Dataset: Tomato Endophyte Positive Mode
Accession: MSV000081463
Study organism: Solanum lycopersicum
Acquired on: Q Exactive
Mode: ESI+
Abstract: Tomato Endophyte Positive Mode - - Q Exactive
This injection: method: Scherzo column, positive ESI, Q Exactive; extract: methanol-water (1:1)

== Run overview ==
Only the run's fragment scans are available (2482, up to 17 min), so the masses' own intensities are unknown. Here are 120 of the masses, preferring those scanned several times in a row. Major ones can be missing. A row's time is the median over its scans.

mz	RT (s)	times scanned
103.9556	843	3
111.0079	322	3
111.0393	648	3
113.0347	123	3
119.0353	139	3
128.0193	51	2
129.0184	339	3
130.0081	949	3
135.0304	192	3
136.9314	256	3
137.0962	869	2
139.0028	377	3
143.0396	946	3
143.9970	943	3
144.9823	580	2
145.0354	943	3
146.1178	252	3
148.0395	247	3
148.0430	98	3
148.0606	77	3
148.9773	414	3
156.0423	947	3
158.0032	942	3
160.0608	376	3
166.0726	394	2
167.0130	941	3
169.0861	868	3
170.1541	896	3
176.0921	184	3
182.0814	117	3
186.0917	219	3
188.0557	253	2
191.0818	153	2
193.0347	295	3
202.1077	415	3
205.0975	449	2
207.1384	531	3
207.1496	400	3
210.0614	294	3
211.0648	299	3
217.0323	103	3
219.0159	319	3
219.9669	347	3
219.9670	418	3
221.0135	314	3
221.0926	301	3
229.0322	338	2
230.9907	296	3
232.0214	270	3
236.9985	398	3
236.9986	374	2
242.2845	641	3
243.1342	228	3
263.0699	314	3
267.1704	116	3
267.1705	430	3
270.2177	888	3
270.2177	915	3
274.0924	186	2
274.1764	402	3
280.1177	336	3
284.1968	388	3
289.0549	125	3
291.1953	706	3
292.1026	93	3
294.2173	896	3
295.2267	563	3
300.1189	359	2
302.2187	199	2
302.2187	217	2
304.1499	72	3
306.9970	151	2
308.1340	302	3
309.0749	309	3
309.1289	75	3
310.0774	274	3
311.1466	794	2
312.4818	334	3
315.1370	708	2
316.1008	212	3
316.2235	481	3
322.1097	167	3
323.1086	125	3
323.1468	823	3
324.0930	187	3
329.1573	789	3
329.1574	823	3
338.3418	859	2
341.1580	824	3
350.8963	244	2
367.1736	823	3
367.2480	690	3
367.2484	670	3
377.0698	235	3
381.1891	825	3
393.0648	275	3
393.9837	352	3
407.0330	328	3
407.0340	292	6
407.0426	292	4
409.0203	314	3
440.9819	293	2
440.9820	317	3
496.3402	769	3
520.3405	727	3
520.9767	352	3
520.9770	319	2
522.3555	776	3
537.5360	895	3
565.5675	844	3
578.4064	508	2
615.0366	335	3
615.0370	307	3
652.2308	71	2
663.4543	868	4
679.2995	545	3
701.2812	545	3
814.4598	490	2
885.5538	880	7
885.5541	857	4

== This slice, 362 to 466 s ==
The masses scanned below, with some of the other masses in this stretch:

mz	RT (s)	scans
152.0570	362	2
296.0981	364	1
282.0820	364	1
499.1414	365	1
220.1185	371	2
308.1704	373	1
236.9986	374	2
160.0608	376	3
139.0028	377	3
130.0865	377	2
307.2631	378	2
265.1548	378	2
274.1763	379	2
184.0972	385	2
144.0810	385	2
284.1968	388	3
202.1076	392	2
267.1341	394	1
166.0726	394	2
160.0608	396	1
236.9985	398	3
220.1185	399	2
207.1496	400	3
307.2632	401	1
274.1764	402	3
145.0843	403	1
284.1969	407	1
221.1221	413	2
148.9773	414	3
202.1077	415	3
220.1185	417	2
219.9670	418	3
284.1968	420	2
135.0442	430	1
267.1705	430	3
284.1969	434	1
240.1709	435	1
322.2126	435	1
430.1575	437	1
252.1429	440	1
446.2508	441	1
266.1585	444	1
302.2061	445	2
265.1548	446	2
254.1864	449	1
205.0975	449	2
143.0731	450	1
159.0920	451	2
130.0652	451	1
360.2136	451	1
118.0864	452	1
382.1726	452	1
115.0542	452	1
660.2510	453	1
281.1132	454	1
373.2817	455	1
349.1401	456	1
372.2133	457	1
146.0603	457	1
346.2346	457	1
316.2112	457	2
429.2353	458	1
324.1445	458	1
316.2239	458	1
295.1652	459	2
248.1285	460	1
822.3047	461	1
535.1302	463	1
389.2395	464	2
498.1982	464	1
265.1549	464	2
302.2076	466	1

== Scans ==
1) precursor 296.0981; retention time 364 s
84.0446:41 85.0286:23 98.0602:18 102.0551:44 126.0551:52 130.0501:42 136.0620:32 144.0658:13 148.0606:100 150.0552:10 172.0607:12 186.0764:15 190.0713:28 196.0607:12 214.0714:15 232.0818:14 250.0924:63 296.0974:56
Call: Ion C10H18NO9+, likely [M+H]+ of C10H17NO9; structure open. Confidence 0.74. Likely class: Carboxylic acids and derivatives.
Structure candidates for C10H17NO9 [M+H]+, most likely first: 0.17 O=C(O)CCC(NCC(O)C(O)C(O)C(=O)O)C(=O)O (in silico) | 0.83 none of these
Peaks: 84.0446 C4H6NO+ | 85.0286 C4H5O2+ | 98.0602 C5H8NO+ loss of C5H10O8 | 102.0551 C4H8NO2+ loss of C6H10O7 | 126.0551 C6H8NO2+ loss of C4H10O7 | 130.0501 C5H8NO3+ loss of C5H10O6 | 144.0658 C6H10NO3+ loss of C4H8O6 | 148.0606 C5H10NO4+ loss of C5H8O5 | 150.0552 C8H8NO2+ | 172.0607 C7H10NO4+ loss of C3H8O5 | 186.0764 C8H12NO4+ loss of C2H6O5 | 190.0713 C7H12NO5+ loss of C3H6O4 | 196.0607 C9H10NO4+ | 214.0714 C9H12NO5+ | 232.0818 C9H14NO6+ loss of CH2O2 + H2O | 250.0924 C9H16NO7+ loss of CH2O2 | 296.0974 precursor

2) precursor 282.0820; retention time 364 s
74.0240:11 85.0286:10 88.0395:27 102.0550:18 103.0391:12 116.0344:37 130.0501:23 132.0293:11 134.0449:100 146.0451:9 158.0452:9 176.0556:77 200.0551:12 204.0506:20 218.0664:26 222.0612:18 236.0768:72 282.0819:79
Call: Ion C9H16NO9+, likely [M+H]+ of C9H15NO9; structure open. Confidence 0.99. Likely class: Carboxylic acids and derivatives.
Peaks: 74.0240 C2H4NO2+ | 85.0286 C4H5O2+ loss of C5H11NO7 | 88.0395 C3H6NO2+ loss of C6H10O7 | 102.0550 C4H8NO2+ loss of C5H8O7 | 103.0391 C4H7O3+ loss of C5H9NO6 | 116.0344 C4H6NO3+ loss of C5H10O6 | 130.0501 C5H8NO3+ loss of C4H8O6 | 132.0293 C4H6NO4+ loss of C5H10O5 | 134.0449 C4H8NO4+ loss of C5H8O5 | 146.0451 C5H8NO4+ loss of C4H8O5 | 158.0452 C6H8NO4+ loss of C3H8O5 | 176.0556 C6H10NO5+ loss of C3H6O4 | 200.0551 C8H10NO5+ | 204.0506 C7H10NO6+ loss of C2H6O3 | 218.0664 C8H12NO6+ loss of CH2O2 + H2O | 222.0612 C7H12NO7+ loss of C2H4O2 | 236.0768 C8H14NO7+ loss of CH2O2 | 282.0819 precursor

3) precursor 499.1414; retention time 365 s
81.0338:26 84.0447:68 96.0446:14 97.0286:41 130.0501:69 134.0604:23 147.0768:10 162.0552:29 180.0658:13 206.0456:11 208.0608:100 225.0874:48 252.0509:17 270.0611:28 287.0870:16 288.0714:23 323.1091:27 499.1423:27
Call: Ion C17H27N2O15+, likely [M+H]+ of C17H26N2O15; structure open. Confidence 0.80.
Peaks: 81.0338 C5H5O+ | 84.0447 C4H6NO+ | 96.0446 C5H6NO+ | 97.0286 C5H5O2+ | 130.0501 C5H8NO3+ | 134.0604 C8H8NO+ | 147.0768 C5H11N2O3+ | 162.0552 C9H8NO2+ | 180.0658 C9H10NO3+ | 206.0456 C10H8NO4+ | 208.0608 C10H10NO4+ | 225.0874 C10H13N2O4+ | 252.0509 C11H10NO6+ | 270.0611 C11H12NO7+ | 287.0870 C11H15N2O7+ | 288.0714 C11H14NO8+ | 323.1091 C11H19N2O9+ loss of C6H8O6 | 499.1423 precursor

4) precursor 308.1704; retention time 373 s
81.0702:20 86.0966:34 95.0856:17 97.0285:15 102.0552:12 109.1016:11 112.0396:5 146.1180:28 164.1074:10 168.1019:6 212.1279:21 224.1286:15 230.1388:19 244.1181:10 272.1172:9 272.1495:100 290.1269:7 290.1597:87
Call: Ion C13H26NO7+, likely [M+H]+ of C13H25NO7; structure open. Confidence 0.91.
Peaks: 81.0702 C6H9+ | 86.0966 C5H12N+ | 95.0856 C7H11+ | 97.0285 C5H5O2+ | 102.0552 C4H8NO2+ | 109.1016 C8H13+ loss of C5H13NO7 | 112.0396 C5H6NO2+ | 146.1180 C7H16NO2+ loss of C6H10O5 | 164.1074 C10H14NO+ | 168.1019 C9H14NO2+ | 212.1279 C11H18NO3+ | 224.1286 C12H18NO3+ | 230.1388 C11H20NO4+ loss of C2H6O3 | 244.1181 C11H18NO5+ | 272.1495 C13H22NO5+ loss of 2 H2O | 290.1597 C13H24NO6+ loss of H2O

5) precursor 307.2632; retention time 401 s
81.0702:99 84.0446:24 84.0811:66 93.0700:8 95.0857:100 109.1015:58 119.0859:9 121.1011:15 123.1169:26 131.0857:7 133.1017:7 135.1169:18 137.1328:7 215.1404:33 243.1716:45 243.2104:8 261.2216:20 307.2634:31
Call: Losses from the precursor: C2H6O to 261.2216. Fragments with one fitting formula: 137.1328 C10H17+, 135.1169 C10H15+, 133.1017 C10H13+, 123.1169 C9H15+, 121.1011 C9H13+, 119.0859 C9H11+, 109.1015 C8H13+, 95.0857 C7H11+, 93.0700 C7H9+, 84.0811 C5H10N+, 84.0446 C4H6NO+, 81.0702 C6H9+. Possible markers: 84.0811 (lysine or pipecolate immonium), 84.0446 (glutamate or glutamine fragment). Formula: undetermined. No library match.

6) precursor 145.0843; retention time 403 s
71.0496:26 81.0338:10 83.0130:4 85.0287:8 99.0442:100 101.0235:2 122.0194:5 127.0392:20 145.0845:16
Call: Fragments with one fitting formula: 99.0442 C5H7O2+, 85.0287 C4H5O2+, 71.0496 C4H7O+. Formula: undetermined. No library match.

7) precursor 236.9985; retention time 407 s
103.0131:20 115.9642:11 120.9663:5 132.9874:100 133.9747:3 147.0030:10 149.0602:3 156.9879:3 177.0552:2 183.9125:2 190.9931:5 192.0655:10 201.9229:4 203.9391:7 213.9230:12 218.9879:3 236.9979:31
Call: Tentative formulas, best first: C8H10ClO4S+, score 0.44. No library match.

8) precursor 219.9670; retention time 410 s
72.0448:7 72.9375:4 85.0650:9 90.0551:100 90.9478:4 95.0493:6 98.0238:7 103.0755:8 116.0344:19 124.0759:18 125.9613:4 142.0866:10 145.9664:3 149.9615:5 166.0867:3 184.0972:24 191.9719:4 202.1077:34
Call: Formula: undetermined. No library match.

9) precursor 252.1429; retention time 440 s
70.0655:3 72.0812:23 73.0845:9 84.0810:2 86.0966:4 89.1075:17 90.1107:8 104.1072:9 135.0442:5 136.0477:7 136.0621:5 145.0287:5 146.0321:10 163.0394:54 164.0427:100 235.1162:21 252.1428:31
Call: Best ion formula, uncertain: C13H19N2O3+. The selected precursor is its M+1 isotope peak.

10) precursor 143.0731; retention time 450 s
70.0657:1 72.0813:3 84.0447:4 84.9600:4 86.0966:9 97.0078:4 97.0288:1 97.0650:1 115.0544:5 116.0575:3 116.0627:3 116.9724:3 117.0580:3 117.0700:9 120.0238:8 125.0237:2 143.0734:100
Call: Losses from the precursor: HCN to 116.0627. Fragments with one fitting formula: 115.0544 C9H7+. Formula: undetermined. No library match.

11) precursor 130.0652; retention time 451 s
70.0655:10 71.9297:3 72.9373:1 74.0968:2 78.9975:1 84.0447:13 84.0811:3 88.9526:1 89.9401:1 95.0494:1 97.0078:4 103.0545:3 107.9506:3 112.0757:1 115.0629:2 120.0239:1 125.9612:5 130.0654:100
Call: Ion formula C9H8N+; adduct and structure open. This scan alone may not settle the call.

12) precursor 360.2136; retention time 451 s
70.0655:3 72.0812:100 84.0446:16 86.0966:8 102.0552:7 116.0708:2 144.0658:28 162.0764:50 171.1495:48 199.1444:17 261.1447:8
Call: Tentatively Val-Ile-Glu, CCC(C)C(NC(=O)C(N)C(C)C)C(=O)NC(CCC(=O)O)C(=O)O or a related isomer (C16H29N3O6, [M+H]+). Confidence 0.51.
Peaks: 72.0812 C4H10N+ | 84.0446 C4H6NO+ | 86.0966 C5H12N+ | 102.0552 C4H8NO2+ | 144.0658 C6H10NO3+ | 162.0764 C6H12NO4+ loss of C10H18N2O2 | 171.1495 C9H19N2O+ loss of C7H11NO5 | 199.1444 C10H19N2O2+ loss of C6H11NO4 | 261.1447 C11H21N2O5+ loss of C5H9NO

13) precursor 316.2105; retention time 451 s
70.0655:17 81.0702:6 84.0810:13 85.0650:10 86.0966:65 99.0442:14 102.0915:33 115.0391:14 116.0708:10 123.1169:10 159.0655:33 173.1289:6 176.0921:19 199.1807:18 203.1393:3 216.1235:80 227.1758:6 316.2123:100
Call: Best ion formula, uncertain: C16H30NO5+. This scan alone may not settle the call. Confidence 0.83.
Structure candidates for C16H29NO5 [M+H]+, most likely first: 0.40 COC(=O)CCC(=O)OCCN1C(C)(C)CC(O)CC1(C)C | 0.03 CC1(C)CC(O)CC(C)(C)N1CCOC(=O)CCCC(=O)O (in silico) | 0.57 none of these
Peaks: 70.0655 C4H8N+ | 81.0702 C6H9+ | 84.0810 C5H10N+ | 85.0650 C5H9O+ | 86.0966 C5H12N+ | 99.0442 C5H7O2+ | 102.0915 C5H12NO+ | 115.0391 C5H7O3+ | 116.0708 C5H10NO2+ | 123.1169 C9H15+ loss of C7H15NO5 | 159.0655 C7H11O4+ loss of C9H19NO | 176.0921 C7H14NO4+ loss of C9H16O | 216.1235 C10H18NO4+ loss of C6H12O | 316.2123 precursor

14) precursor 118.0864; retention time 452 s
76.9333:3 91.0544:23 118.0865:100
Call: Ion formula C5H12NO2+; adduct and structure open. This scan alone may not settle the call.

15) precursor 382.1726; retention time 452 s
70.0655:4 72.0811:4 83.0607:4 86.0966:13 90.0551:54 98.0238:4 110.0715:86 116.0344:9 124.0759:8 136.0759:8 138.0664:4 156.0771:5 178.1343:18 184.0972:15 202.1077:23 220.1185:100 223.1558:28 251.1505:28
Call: Tentatively CC(C)(COC1OC(CO)C(O)C(O)C1O)C(O)C(=O)NCCC(=O)O or a related isomer (C15H27NO10, [M+H]+). Confidence 0.56.
Peaks: 86.0966 C5H12N+ | 90.0551 C3H8NO2+ | 116.0344 C4H6NO3+ | 124.0759 C7H10NO+ | 136.0759 C8H10NO+ | 184.0972 C9H14NO3+ loss of C6H14O7 | 202.1077 C9H16NO4+ loss of C6H12O6 | 220.1185 C9H18NO5+ loss of C6H10O5 | 251.1505 C11H23O6+ loss of C4H5NO4

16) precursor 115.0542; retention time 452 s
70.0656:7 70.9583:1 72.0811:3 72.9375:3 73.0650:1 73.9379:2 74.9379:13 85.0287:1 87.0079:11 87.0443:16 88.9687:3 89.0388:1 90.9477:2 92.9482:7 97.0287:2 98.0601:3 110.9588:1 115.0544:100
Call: Fragments with one fitting formula: 89.0388 C7H5+. Formula: undetermined. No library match.

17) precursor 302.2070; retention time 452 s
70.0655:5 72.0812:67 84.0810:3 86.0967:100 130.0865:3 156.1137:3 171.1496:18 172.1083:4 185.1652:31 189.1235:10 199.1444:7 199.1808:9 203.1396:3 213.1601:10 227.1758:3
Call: Tentatively Ile-Val-Ala, CCC(C)C(N)C(=O)NC(C(=O)NC(C)C(=O)O)C(C)C or a related isomer (C14H27N3O4, [M+H]+). Confidence 0.51.
Structure candidates for C14H27N3O4 [M+H]+, most likely first: 0.14 Ile-Val-Ala, CCC(C)C(N)C(=O)NC(C(=O)NC(C)C(=O)O)C(C)C | 0.04 Val-Ile-Ala, CCC(C)C(NC(=O)C(N)C(C)C)C(=O)NC(C)C(=O)O | 0.03 Leu-Val-Ala, CC(C)CC(N)C(=O)NC(C(=O)NC(C)C(=O)O)C(C)C | 0.79 none of these
Peaks: 70.0655 C4H8N+ | 72.0812 C4H10N+ | 86.0967 C5H12N+ | 171.1496 C9H19N2O+ loss of C5H9NO3 | 172.1083 C7H14N3O2+ loss of C7H14O2 | 185.1652 C10H21N2O+ loss of C4H7NO3 | 189.1235 C8H17N2O3+ loss of C6H11NO | 199.1444 C10H19N2O2+ loss of C4H9NO2 | 199.1808 C11H23N2O+ loss of C3H5NO3 | 213.1601 C11H21N2O2+ loss of C3H7NO2

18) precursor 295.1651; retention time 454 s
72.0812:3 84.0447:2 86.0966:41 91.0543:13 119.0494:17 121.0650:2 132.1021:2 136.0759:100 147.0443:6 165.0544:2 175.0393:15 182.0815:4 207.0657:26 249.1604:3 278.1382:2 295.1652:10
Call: [M+H]+ of C15H22N2O4; probably Ile-Tyr, CCC(C)C(N)C(=O)NC(Cc1ccc(O)cc1)C(=O)O or a near isomer. Confidence 0.73.
Peaks: 86.0966 C5H12N+ | 91.0543 C7H7+ | 119.0494 C8H7O+ loss of C7H16N2O3 | 136.0759 C8H10NO+ loss of C7H13NO3 | 147.0443 C9H7O2+ loss of C6H16N2O2 | 207.0657 C11H11O4+ loss of C4H12N2 | 295.1652 precursor

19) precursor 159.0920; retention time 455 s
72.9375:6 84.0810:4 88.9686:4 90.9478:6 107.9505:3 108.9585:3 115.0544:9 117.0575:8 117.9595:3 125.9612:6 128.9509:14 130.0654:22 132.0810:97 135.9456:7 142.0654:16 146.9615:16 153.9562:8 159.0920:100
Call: Ion C10H11N2+, likely [M+H]+ of C10H10N2; structure open. This scan alone may not settle the call. Confidence 0.84.
Structure candidates for C10H10N2 [M+H]+, most likely first: 0.24 1,5-Naphthalenediamine, Nc1cccc2c(N)cccc12 | 0.76 none of these
Peaks: 115.0544 C9H7+ loss of CH4N2 | 130.0654 C9H8N+ loss of CH3N | 132.0810 C9H10N+ loss of HCN | 142.0654 C10H8N+ loss of NH3 | 159.0920 precursor

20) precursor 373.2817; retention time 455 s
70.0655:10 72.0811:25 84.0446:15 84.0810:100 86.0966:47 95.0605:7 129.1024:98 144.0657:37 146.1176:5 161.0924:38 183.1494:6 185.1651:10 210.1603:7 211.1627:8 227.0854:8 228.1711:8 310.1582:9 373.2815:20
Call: Tentatively Leu-Lys-Leu, CC(C)CC(N)C(=O)NC(CCCCN)C(=O)NC(CC(C)C)C(=O)O or a related isomer (C18H36N4O4, [M+H]+). Confidence 0.52.
Peaks: 70.0655 C4H8N+ | 72.0811 C4H10N+ | 84.0446 C4H6NO+ | 84.0810 C5H10N+ | 86.0966 C5H12N+ | 95.0605 C5H7N2+ | 129.1024 C6H13N2O+ | 144.0657 C6H10NO3+ | 146.1176 C7H16NO2+ | 161.0924 C6H13N2O3+ | 183.1494 C10H19N2O+ loss of C8H18N2O3 | 185.1651 C10H21N2O+ loss of C8H16N2O3 | 210.1603 C11H20N3O+ loss of C7H17NO3 | 228.1711 C11H22N3O2+ loss of C7H15NO2 | 373.2815 precursor

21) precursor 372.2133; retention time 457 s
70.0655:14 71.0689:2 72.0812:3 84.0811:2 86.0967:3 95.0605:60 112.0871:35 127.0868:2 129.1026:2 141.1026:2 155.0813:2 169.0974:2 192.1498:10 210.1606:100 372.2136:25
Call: Ion C17H30N3O6+, likely [M+H]+ of C17H29N3O6; structure open. Confidence 0.79.
Structure candidates for C17H29N3O6 [M+H]+, most likely first: 0.13 CCCCCC(=O)NCCc1cncn1C1OC(CO)C(O)C(O)C1O (in silico) | 0.87 none of these
Peaks: 70.0655 C4H8N+ | 95.0605 C5H7N2+ | 112.0871 C5H10N3+ | 192.1498 C11H18N3+ loss of C6H12O6 | 210.1606 C11H20N3O+ loss of C6H10O5 | 372.2136 precursor

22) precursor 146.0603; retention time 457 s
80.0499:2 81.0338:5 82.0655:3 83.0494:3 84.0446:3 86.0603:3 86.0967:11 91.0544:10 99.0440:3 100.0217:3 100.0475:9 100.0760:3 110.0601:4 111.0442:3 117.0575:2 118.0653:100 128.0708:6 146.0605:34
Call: Ion formula C9H8NO+; adduct and structure open. Possibly formed in the source. Confidence 1.00.
Peaks: 81.0338 C5H5O+ loss of C4H3N | 91.0544 C7H7+ loss of C2HNO | 118.0653 C8H8N+ loss of CO | 146.0605 precursor

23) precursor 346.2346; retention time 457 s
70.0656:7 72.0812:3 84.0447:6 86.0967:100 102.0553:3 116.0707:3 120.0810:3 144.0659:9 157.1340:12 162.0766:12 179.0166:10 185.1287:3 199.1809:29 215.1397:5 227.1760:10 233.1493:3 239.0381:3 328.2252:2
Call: Ion C16H32N3O5+, likely [M+H]+ of C16H31N3O5; structure open. This scan alone may not settle the call. Confidence 0.85.
Peaks: 70.0656 C4H8N+ | 84.0447 C4H6NO+ | 86.0967 C5H12N+ | 144.0659 C6H10NO3+ | 157.1340 C8H17N2O+ loss of C8H15NO4 | 162.0766 C6H12NO4+ loss of C10H20N2O | 199.1809 C11H23N2O+ loss of C5H9NO4 | 215.1397 C10H19N2O3+ loss of C6H13NO2 | 227.1760 C12H23N2O2+ loss of C4H9NO3

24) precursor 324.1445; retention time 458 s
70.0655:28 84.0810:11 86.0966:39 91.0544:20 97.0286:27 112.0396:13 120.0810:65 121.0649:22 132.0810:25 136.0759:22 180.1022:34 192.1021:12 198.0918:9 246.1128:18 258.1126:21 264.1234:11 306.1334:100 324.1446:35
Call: Ion formula C16H22NO6+; adduct and structure open. Confidence 1.00.
Peaks: 70.0655 C4H8N+ | 84.0810 C5H10N+ | 86.0966 C5H12N+ | 91.0544 C7H7+ | 97.0286 C5H5O2+ | 112.0396 C5H6NO2+ | 120.0810 C8H10N+ | 121.0649 C8H9O+ | 132.0810 C9H10N+ loss of C7H12O6 | 136.0759 C8H10NO+ loss of C8H12O5 | 180.1022 C10H14NO2+ loss of C6H8O4 | 192.1021 C11H14NO2+ loss of C5H8O4 | 198.0918 C13H12NO+ | 246.1128 C14H16NO3+ loss of C2H6O3 | 258.1126 C15H16NO3+ | 264.1234 C14H18NO4+ loss of C2H4O2 | 306.1334 C16H20NO5+ loss of H2O | 324.1446 precursor

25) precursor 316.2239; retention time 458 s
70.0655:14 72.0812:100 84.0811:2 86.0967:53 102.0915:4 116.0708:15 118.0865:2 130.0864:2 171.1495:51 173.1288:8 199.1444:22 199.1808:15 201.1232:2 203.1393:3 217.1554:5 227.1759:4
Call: Tentatively CC(C)C(N)C(=O)NC(C(=O)NC(C(=O)O)C(C)C)C(C)C or a related isomer (C15H29N3O4, [M+H]+). Confidence 0.70.
Peaks: 70.0655 C4H8N+ | 72.0812 C4H10N+ | 86.0967 C5H12N+ | 116.0708 C5H10NO2+ | 171.1495 C9H19N2O+ loss of C6H11NO3 | 173.1288 C8H17N2O2+ loss of C7H13NO2 | 199.1444 C10H19N2O2+ loss of C5H11NO2 | 199.1808 C11H23N2O+ loss of C4H7NO3 | 217.1554 C10H21N2O3+ loss of C5H9NO | 227.1759 C12H23N2O2+ loss of C3H7NO2

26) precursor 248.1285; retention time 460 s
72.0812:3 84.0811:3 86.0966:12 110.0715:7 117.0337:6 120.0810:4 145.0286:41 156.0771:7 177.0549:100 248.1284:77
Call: [M+H]+ of C14H17NO3; best candidate, uncertain: COc1cc(C=CC(=O)N2CCCC2)ccc1O. Confidence 0.54. Likely class: Cinnamic acids and derivatives.
Structure candidates for C14H17NO3 [M+H]+, most likely first: 0.54 COc1cc(C=CC(=O)N2CCCC2)ccc1O | 0.46 none of these
Peaks: 86.0966 C5H12N+ loss of C9H6O3 | 117.0337 C8H5O+ loss of C6H13NO2 | 120.0810 C8H10N+ loss of C6H8O3 | 145.0286 C9H5O2+ loss of C5H13NO | 177.0549 C10H9O3+ loss of C4H9N | 248.1284 precursor

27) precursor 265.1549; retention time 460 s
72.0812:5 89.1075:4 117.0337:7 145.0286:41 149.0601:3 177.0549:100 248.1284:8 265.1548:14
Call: Feruloylputrescine, C14H20N2O3, [M+H]+, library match (level 2). SMILES COc1cc(C=CC(=O)NCCCCN)ccc1O.
Peaks: 72.0812 C4H10N+ from *CCCCN | 89.1075 C4H13N2+ from *NCCCCN | 117.0337 C8H5O+ loss of C6H16N2O2 | 145.0286 C9H5O2+ | 177.0549 C10H9O3+ feruloyl acylium | 248.1284 C14H18NO3+ loss of NH3 | 265.1548 precursor

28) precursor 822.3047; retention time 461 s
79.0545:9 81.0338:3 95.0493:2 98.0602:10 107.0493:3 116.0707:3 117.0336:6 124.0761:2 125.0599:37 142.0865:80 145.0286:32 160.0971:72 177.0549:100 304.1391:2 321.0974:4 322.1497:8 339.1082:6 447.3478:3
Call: Fragments with one fitting formula: 160.0971 C7H14NO3+, 142.0865 C7H12NO2+, 125.0599 C7H9O2+, 98.0602 C5H8NO+, 79.0545 C6H7+. Formula: undetermined. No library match.

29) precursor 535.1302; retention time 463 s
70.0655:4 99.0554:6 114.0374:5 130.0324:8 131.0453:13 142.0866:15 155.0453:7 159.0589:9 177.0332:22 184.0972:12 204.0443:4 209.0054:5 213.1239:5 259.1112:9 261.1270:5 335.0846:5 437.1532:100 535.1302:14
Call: Ion C16H32N4O10PS2+, likely [M+H]+ of C16H31N4O10PS2; structure open. Confidence 0.74.
Peaks: 70.0655 C4H8N+ | 99.0554 C4H7N2O+ | 114.0374 C5H8NS+ | 130.0324 C5H8NOS+ | 131.0453 C4H7N2O3+ | 142.0866 C7H12NO2+ | 155.0453 C6H7N2O3+ | 159.0589 C6H11N2OS+ | 184.0972 C9H14NO3+ | 213.1239 C10H17N2O3+ | 437.1532 C16H29N4O6S2+ loss of H3PO4 | 535.1302 precursor

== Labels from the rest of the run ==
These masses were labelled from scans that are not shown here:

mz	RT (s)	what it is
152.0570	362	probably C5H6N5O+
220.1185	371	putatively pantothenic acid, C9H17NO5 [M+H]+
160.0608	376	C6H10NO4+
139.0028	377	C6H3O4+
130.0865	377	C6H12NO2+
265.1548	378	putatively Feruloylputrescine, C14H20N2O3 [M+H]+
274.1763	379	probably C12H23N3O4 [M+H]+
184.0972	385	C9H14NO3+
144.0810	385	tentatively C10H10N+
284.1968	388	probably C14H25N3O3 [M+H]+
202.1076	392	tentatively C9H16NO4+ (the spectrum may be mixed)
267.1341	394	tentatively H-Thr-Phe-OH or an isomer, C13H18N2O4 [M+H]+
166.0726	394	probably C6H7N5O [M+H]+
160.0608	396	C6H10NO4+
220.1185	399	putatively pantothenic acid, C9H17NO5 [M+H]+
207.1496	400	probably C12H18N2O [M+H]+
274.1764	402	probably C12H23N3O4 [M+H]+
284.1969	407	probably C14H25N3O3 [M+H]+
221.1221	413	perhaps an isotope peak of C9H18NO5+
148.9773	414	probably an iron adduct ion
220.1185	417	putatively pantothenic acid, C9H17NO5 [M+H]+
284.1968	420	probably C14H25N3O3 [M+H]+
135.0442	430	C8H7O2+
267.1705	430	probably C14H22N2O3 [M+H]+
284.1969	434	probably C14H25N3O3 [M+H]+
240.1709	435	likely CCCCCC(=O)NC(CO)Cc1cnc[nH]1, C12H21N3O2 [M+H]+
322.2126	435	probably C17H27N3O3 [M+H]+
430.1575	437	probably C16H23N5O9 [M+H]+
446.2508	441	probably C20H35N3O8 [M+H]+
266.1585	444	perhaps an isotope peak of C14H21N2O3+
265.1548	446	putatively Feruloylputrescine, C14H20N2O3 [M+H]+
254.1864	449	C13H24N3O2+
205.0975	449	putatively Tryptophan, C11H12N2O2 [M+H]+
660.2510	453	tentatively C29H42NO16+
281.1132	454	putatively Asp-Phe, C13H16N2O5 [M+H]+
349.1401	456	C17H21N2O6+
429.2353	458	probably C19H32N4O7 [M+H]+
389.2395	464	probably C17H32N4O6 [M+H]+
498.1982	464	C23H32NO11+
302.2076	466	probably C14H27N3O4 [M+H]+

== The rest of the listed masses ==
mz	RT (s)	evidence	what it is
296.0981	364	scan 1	probably C10H17NO9 [M+H]+
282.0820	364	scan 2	probably C9H15NO9 [M+H]+
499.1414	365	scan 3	probably C17H26N2O15 [M+H]+
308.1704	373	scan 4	probably C13H25NO7 [M+H]+
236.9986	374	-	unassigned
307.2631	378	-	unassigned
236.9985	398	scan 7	unassigned
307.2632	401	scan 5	unassigned
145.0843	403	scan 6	unassigned
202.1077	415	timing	probably [M+H-H2O]+ of the molecule that gives 220.1185 (putatively pantothenic acid)
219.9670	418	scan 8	unassigned
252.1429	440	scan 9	perhaps an isotope peak of C13H19N2O3+
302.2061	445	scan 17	tentatively Ile-Val-Ala or an isomer, C14H27N3O4 [M+H]+
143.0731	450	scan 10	unassigned
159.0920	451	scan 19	probably C10H10N2 [M+H]+
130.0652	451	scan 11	probably C9H8N+
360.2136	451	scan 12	tentatively Val-Ile-Glu or an isomer, C16H29N3O6 [M+H]+
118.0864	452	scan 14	probably C5H12NO2+
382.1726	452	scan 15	tentatively CC(C)(COC1OC(CO)C(O)C(O)C1O)C(O)C(=O)NCCC(=O)O or an isomer, C15H27NO10 [M+H]+
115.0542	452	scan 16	unassigned
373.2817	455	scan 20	tentatively Leu-Lys-Leu or an isomer, C18H36N4O4 [M+H]+
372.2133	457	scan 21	probably C17H29N3O6 [M+H]+
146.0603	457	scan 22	C9H8NO+
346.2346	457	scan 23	probably C16H31N3O5 [M+H]+
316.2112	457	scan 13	tentatively C16H30NO5+
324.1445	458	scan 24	C16H22NO6+
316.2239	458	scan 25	tentatively CC(C)C(N)C(=O)NC(C(=O)NC(C(=O)O)C(C)C)C(C)C or an isomer, C15H29N3O4 [M+H]+
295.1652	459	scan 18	likely Ile-Tyr or an isomer, C15H22N2O4 [M+H]+
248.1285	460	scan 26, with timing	tentatively COc1cc(C=CC(=O)N2CCCC2)ccc1O, C14H17NO3 [M+H]+, though it may just be [M+H-NH3]+ of the molecule that gives 265.1549 (putatively Feruloylputrescine)
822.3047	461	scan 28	unassigned
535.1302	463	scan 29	probably C16H31N4O10PS2 [M+H]+
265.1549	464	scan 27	putatively Feruloylputrescine, C14H20N2O3 [M+H]+

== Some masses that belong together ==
- At 417 s, 2 masses probably come from one molecule, putatively pantothenic acid (C9H17NO5): 220.1185 [M+H]+ and 202.1077 [M+H-H2O]+.